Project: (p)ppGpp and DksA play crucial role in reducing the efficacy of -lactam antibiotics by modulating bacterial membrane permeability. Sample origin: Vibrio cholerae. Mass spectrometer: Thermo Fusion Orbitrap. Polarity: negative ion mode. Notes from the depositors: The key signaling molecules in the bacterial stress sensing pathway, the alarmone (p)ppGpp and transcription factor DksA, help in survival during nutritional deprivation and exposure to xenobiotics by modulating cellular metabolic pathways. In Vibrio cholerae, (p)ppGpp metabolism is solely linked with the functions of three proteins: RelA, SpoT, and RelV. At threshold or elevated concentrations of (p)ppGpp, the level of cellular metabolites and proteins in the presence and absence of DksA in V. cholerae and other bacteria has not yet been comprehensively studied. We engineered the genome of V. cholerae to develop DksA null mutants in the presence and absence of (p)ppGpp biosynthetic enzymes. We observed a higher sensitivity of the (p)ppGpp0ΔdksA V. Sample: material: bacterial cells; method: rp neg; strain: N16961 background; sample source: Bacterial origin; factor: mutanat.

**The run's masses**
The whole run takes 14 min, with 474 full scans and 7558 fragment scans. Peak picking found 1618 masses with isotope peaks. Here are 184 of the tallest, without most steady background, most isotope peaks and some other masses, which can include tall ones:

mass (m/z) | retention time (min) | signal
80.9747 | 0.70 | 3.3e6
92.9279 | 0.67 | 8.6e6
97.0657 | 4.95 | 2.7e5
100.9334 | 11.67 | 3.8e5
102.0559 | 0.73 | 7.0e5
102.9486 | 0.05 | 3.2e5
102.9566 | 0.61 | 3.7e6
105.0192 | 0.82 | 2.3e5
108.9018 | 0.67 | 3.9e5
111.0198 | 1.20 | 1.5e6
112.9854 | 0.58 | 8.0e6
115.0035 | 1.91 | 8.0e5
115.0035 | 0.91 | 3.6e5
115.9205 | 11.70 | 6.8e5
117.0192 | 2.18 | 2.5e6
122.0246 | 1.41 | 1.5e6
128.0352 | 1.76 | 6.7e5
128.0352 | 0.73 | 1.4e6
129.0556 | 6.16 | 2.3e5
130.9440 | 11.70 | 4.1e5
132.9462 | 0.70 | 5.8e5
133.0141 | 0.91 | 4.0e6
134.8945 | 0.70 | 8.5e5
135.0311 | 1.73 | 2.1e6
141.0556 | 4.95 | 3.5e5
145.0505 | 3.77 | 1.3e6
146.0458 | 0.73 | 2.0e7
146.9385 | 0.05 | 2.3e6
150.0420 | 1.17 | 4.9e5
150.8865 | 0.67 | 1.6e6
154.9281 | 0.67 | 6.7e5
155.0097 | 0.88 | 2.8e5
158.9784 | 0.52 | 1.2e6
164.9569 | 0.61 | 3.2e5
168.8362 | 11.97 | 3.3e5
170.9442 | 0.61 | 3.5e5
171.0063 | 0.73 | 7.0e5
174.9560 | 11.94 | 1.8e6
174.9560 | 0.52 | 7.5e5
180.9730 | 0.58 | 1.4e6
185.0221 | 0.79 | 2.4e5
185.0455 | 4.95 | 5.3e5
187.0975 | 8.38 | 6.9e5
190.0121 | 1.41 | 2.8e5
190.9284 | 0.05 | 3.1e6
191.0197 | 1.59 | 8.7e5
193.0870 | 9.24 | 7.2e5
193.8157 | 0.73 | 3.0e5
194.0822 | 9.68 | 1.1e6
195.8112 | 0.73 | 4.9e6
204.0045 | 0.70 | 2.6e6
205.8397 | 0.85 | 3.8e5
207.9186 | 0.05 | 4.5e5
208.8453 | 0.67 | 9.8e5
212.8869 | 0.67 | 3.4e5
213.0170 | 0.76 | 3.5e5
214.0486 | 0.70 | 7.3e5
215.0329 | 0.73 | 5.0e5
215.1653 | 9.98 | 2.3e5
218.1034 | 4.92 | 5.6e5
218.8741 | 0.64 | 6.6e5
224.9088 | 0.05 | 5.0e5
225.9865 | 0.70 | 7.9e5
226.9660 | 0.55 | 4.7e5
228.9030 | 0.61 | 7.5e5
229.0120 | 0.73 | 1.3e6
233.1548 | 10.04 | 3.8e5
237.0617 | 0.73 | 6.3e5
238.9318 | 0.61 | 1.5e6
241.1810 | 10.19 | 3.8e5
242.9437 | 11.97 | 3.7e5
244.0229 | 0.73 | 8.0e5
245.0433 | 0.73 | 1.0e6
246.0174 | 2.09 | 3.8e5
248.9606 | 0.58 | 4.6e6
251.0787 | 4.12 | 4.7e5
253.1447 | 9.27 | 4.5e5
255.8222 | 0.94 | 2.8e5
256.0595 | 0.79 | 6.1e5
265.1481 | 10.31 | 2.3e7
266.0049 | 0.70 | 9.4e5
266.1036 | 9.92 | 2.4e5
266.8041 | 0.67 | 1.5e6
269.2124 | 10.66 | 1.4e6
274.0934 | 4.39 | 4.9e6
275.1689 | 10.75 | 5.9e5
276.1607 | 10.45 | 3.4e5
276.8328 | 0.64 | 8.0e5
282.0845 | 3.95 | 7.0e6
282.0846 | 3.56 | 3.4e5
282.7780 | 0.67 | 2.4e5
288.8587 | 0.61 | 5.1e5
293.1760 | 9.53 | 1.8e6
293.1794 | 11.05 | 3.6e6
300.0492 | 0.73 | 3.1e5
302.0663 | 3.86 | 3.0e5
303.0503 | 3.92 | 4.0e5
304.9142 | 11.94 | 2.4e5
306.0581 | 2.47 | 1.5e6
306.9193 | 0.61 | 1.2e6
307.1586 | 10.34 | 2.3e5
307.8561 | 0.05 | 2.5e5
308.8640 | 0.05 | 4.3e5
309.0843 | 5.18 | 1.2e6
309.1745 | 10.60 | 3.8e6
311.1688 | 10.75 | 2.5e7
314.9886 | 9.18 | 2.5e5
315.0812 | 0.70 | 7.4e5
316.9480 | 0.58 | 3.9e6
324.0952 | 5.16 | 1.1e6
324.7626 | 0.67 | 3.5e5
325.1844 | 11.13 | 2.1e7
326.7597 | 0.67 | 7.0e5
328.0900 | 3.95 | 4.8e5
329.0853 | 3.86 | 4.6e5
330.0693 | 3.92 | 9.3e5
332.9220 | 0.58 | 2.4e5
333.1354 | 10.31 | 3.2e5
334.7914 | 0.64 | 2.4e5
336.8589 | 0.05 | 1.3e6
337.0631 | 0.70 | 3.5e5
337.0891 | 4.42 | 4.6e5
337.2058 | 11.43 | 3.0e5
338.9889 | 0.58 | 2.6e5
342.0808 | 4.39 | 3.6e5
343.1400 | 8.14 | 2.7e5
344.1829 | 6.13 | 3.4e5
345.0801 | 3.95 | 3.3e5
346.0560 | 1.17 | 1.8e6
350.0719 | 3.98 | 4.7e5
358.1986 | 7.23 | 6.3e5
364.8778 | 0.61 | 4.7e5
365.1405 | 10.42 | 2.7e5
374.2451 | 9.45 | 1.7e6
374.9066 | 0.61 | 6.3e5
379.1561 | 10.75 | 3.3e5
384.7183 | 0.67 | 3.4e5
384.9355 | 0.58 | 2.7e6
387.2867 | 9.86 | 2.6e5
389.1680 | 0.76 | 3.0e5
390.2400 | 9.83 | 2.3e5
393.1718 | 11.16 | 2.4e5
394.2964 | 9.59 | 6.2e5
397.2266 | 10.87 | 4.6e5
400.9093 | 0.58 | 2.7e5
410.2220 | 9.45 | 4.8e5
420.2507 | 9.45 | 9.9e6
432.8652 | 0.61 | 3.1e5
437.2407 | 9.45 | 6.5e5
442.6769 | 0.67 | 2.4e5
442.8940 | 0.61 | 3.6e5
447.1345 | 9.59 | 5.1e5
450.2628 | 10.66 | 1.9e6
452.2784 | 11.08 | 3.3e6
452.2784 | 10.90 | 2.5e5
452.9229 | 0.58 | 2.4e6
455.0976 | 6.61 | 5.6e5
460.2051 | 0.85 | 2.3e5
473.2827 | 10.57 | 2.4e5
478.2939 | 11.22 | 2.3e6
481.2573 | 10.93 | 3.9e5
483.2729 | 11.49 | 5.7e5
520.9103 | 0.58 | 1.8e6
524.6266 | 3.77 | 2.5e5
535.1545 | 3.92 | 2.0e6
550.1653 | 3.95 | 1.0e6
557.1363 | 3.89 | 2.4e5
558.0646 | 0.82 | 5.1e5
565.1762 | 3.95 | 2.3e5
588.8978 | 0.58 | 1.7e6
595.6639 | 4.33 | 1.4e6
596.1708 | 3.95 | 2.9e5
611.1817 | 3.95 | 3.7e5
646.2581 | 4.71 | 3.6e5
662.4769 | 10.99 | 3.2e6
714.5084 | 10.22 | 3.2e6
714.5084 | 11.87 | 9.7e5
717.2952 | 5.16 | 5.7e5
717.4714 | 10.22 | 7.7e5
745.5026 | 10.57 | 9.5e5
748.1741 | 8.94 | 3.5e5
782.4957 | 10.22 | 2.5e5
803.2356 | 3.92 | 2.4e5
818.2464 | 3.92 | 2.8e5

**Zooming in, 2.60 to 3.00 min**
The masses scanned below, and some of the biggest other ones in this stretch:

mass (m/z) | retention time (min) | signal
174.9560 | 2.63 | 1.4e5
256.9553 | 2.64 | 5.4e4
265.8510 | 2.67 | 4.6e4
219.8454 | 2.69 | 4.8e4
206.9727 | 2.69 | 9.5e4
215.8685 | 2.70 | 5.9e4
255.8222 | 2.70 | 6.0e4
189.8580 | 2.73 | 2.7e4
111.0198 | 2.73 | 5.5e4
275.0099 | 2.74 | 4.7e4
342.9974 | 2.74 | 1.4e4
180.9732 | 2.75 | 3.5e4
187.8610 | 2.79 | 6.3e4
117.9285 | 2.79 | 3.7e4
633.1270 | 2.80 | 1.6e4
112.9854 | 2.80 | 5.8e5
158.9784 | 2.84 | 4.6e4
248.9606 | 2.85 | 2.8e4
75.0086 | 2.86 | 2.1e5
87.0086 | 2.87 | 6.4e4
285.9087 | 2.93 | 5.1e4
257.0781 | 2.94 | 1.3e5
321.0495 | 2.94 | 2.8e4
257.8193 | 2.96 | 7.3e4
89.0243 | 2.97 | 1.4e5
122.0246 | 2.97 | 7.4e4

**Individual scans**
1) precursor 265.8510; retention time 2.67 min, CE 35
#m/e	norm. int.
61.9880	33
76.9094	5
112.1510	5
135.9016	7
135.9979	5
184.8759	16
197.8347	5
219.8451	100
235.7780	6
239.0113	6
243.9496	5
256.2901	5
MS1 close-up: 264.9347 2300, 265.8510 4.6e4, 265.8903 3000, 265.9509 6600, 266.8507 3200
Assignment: Likely inorganic or metal-containing ion.

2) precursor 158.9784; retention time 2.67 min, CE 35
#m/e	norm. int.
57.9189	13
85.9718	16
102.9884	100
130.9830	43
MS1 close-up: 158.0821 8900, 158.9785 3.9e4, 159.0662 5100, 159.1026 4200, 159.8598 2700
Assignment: Reads as magnesium adduct ion (MgC3H3O6-). A better scan would help confirm this.

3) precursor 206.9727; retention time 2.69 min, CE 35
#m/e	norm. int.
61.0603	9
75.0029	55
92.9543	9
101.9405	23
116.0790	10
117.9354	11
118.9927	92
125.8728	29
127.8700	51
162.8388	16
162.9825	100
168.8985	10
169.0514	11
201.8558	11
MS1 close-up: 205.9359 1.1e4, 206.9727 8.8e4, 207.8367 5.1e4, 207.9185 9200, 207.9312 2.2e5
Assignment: Likely inorganic or metal-containing ion.

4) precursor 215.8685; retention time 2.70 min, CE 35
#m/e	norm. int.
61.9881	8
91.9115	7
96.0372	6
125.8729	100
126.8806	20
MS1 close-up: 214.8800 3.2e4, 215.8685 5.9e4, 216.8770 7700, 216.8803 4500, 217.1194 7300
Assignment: Likely inorganic or metal-containing ion.

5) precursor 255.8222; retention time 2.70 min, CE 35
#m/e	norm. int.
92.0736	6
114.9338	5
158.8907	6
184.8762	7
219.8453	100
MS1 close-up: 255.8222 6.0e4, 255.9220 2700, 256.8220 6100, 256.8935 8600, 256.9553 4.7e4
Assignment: Likely inorganic or metal-containing ion.

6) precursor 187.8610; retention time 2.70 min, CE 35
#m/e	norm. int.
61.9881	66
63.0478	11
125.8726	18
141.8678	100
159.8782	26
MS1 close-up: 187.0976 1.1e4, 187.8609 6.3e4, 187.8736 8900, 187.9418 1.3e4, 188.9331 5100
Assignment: Likely inorganic or metal-containing ion.

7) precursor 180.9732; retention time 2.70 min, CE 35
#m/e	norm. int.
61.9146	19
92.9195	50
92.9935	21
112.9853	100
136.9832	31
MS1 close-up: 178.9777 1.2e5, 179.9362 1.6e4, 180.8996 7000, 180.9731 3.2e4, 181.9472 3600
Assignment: Likely inorganic or metal-containing ion.

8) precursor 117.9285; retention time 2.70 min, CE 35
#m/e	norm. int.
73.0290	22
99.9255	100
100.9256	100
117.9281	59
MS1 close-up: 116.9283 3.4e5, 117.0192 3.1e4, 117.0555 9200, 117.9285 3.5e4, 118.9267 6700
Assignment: Likely inorganic or metal-containing ion.

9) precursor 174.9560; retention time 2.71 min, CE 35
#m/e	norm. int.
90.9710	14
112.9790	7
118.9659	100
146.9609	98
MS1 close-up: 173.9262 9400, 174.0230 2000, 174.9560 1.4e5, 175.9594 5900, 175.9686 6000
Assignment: Reads as calcium adduct ion (CaC3H3O6-).

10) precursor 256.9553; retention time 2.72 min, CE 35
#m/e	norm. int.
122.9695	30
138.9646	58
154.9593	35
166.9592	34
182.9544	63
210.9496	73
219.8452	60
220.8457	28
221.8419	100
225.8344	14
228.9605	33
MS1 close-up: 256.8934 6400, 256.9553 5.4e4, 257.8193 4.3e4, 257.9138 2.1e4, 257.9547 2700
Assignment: Likely inorganic or metal-containing ion.

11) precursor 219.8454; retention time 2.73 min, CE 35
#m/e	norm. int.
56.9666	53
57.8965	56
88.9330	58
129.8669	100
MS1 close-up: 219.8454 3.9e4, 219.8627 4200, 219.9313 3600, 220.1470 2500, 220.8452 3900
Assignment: Likely inorganic or metal-containing ion.

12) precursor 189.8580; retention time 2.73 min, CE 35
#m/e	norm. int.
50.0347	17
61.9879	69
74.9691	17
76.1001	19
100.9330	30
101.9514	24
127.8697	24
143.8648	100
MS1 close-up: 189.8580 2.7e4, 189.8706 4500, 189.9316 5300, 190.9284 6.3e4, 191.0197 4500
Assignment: Likely inorganic or metal-containing ion.

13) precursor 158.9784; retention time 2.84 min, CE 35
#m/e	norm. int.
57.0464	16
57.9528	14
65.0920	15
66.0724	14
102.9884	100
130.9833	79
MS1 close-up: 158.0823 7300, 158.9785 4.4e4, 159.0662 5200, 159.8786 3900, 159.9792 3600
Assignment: Reads as magnesium adduct ion (MgC3H3O6-). A better scan would help confirm this.

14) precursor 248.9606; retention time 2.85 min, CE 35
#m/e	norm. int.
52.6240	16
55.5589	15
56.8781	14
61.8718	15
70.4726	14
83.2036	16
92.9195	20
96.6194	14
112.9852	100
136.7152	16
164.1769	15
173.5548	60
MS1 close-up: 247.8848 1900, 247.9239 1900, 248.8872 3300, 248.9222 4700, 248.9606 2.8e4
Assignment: Likely inorganic or metal-containing ion. A better scan would help confirm this.

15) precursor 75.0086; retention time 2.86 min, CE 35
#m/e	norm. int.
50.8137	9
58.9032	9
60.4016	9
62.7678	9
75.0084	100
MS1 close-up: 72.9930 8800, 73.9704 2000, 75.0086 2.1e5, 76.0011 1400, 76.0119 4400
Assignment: Best ion formula, uncertain: C2H3O3-. A better scan would help confirm this.

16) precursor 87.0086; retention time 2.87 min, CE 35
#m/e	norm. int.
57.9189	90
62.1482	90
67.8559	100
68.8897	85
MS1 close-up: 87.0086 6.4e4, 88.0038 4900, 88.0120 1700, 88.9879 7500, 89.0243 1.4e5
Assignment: The ion is C3H3O3-. Possibly formed in the source. Some main peaks are unassigned, so the spectrum may be mixed.

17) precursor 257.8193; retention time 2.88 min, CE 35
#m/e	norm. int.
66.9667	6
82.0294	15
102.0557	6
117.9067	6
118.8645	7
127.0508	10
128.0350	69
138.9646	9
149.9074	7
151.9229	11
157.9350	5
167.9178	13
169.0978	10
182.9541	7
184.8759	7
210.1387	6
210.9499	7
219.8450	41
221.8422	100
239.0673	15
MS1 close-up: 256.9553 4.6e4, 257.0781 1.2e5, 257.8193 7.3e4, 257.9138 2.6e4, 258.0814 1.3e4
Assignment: Likely inorganic or metal-containing ion. The spectrum may be mixed.

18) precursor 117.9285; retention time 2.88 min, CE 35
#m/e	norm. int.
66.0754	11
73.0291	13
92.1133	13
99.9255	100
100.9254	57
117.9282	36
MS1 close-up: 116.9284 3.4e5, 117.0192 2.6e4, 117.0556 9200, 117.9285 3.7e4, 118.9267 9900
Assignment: Likely inorganic or metal-containing ion.

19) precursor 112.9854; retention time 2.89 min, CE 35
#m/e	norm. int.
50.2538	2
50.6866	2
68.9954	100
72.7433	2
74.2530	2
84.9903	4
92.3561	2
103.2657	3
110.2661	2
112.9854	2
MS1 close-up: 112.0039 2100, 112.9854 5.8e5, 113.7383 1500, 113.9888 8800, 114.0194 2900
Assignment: Precursor loses CO2 to 68.9954. [M-H]- of C2HF3O2, probably Trifluoroacetic acid, O=C(O)C(F)(F)F. Likely class: Carboxylic acids and derivatives.
Candidates for C2HF3O2 [M-H]-, with the chance of each:
  Trifluoroacetic acid, O=C(O)C(F)(F)F: 0.81
  none of these: 0.19

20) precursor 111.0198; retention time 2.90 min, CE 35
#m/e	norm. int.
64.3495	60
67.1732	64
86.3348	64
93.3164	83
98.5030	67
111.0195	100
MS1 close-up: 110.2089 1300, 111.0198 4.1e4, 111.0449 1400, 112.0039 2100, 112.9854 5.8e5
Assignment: Best ion formula, uncertain: C4H3N2O2-. Possibly formed in the source. Some main peaks are unassigned, so the spectrum may be mixed.

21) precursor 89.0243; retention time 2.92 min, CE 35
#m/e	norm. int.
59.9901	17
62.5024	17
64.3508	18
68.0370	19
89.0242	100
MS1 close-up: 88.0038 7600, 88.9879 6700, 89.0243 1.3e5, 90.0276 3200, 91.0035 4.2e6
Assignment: Best ion formula, uncertain: C3H5O3-. Possibly formed in the source.

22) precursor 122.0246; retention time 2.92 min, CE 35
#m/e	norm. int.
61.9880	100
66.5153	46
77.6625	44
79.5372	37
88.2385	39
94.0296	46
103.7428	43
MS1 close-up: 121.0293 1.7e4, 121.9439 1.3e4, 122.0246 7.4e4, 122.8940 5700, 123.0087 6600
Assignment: Precursor loses CO to 94.0296. Best ion formula, uncertain: C6H4NO2-. Some main peaks are unassigned, so the spectrum may be mixed.

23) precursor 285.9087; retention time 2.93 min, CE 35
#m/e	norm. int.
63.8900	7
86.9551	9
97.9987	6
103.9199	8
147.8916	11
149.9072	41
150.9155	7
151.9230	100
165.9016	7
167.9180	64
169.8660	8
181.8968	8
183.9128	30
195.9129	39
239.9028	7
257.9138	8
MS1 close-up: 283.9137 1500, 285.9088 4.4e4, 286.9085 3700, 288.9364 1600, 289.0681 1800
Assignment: Likely inorganic or metal-containing ion.

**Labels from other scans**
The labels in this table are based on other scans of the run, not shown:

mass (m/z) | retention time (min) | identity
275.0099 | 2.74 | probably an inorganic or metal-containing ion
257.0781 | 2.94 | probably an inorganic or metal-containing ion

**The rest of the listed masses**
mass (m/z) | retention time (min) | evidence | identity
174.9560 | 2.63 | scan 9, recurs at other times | probably a calcium adduct ion (perhaps background, or a peak's tail)
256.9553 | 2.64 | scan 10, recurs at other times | probably an inorganic or metal-containing ion (perhaps background, or a peak's tail)
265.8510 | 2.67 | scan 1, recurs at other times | probably an inorganic or metal-containing ion (perhaps background, or a peak's tail)
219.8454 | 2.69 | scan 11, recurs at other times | probably an inorganic or metal-containing ion (perhaps background, or a peak's tail)
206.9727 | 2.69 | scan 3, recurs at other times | probably an inorganic or metal-containing ion (perhaps background, or a peak's tail)
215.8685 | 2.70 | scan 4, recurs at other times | probably an inorganic or metal-containing ion (perhaps background, or a peak's tail)
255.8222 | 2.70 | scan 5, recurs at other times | probably an inorganic or metal-containing ion (perhaps background, or a peak's tail)
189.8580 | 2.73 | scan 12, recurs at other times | probably an inorganic or metal-containing ion (perhaps background, or a peak's tail)
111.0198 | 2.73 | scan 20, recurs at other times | tentatively C4H3N2O2- (the spectrum may be mixed) (perhaps background, or a peak's tail)
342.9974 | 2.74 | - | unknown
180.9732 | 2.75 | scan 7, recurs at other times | probably an inorganic or metal-containing ion (perhaps background, or a peak's tail)
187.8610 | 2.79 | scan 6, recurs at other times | probably an inorganic or metal-containing ion (perhaps background, or a peak's tail)
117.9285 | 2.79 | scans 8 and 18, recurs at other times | probably an inorganic or metal-containing ion (perhaps background, or a peak's tail)
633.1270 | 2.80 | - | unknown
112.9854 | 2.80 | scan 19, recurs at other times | likely Trifluoroacetic acid, C2HF3O2 [M-H]-, usually a lab contaminant (perhaps background, or a peak's tail)
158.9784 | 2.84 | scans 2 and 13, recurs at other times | probably a magnesium adduct ion (perhaps background, or a peak's tail)
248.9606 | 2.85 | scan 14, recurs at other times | probably an inorganic or metal-containing ion (perhaps background, or a peak's tail)
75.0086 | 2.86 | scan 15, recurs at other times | tentatively C2H3O3- (perhaps background, or a peak's tail)
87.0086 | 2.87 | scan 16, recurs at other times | probably C3H3O3- (the spectrum may be mixed) (perhaps background, or a peak's tail)
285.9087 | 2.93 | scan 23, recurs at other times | probably an inorganic or metal-containing ion (perhaps background, or a peak's tail)
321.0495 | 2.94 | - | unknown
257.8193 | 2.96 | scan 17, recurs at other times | probably an inorganic or metal-containing ion (perhaps background, or a peak's tail)
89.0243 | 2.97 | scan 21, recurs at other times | tentatively C3H5O3- (perhaps background, or a peak's tail)
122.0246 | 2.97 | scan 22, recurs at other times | tentatively C6H4NO2- (the spectrum may be mixed) (perhaps background, or a peak's tail)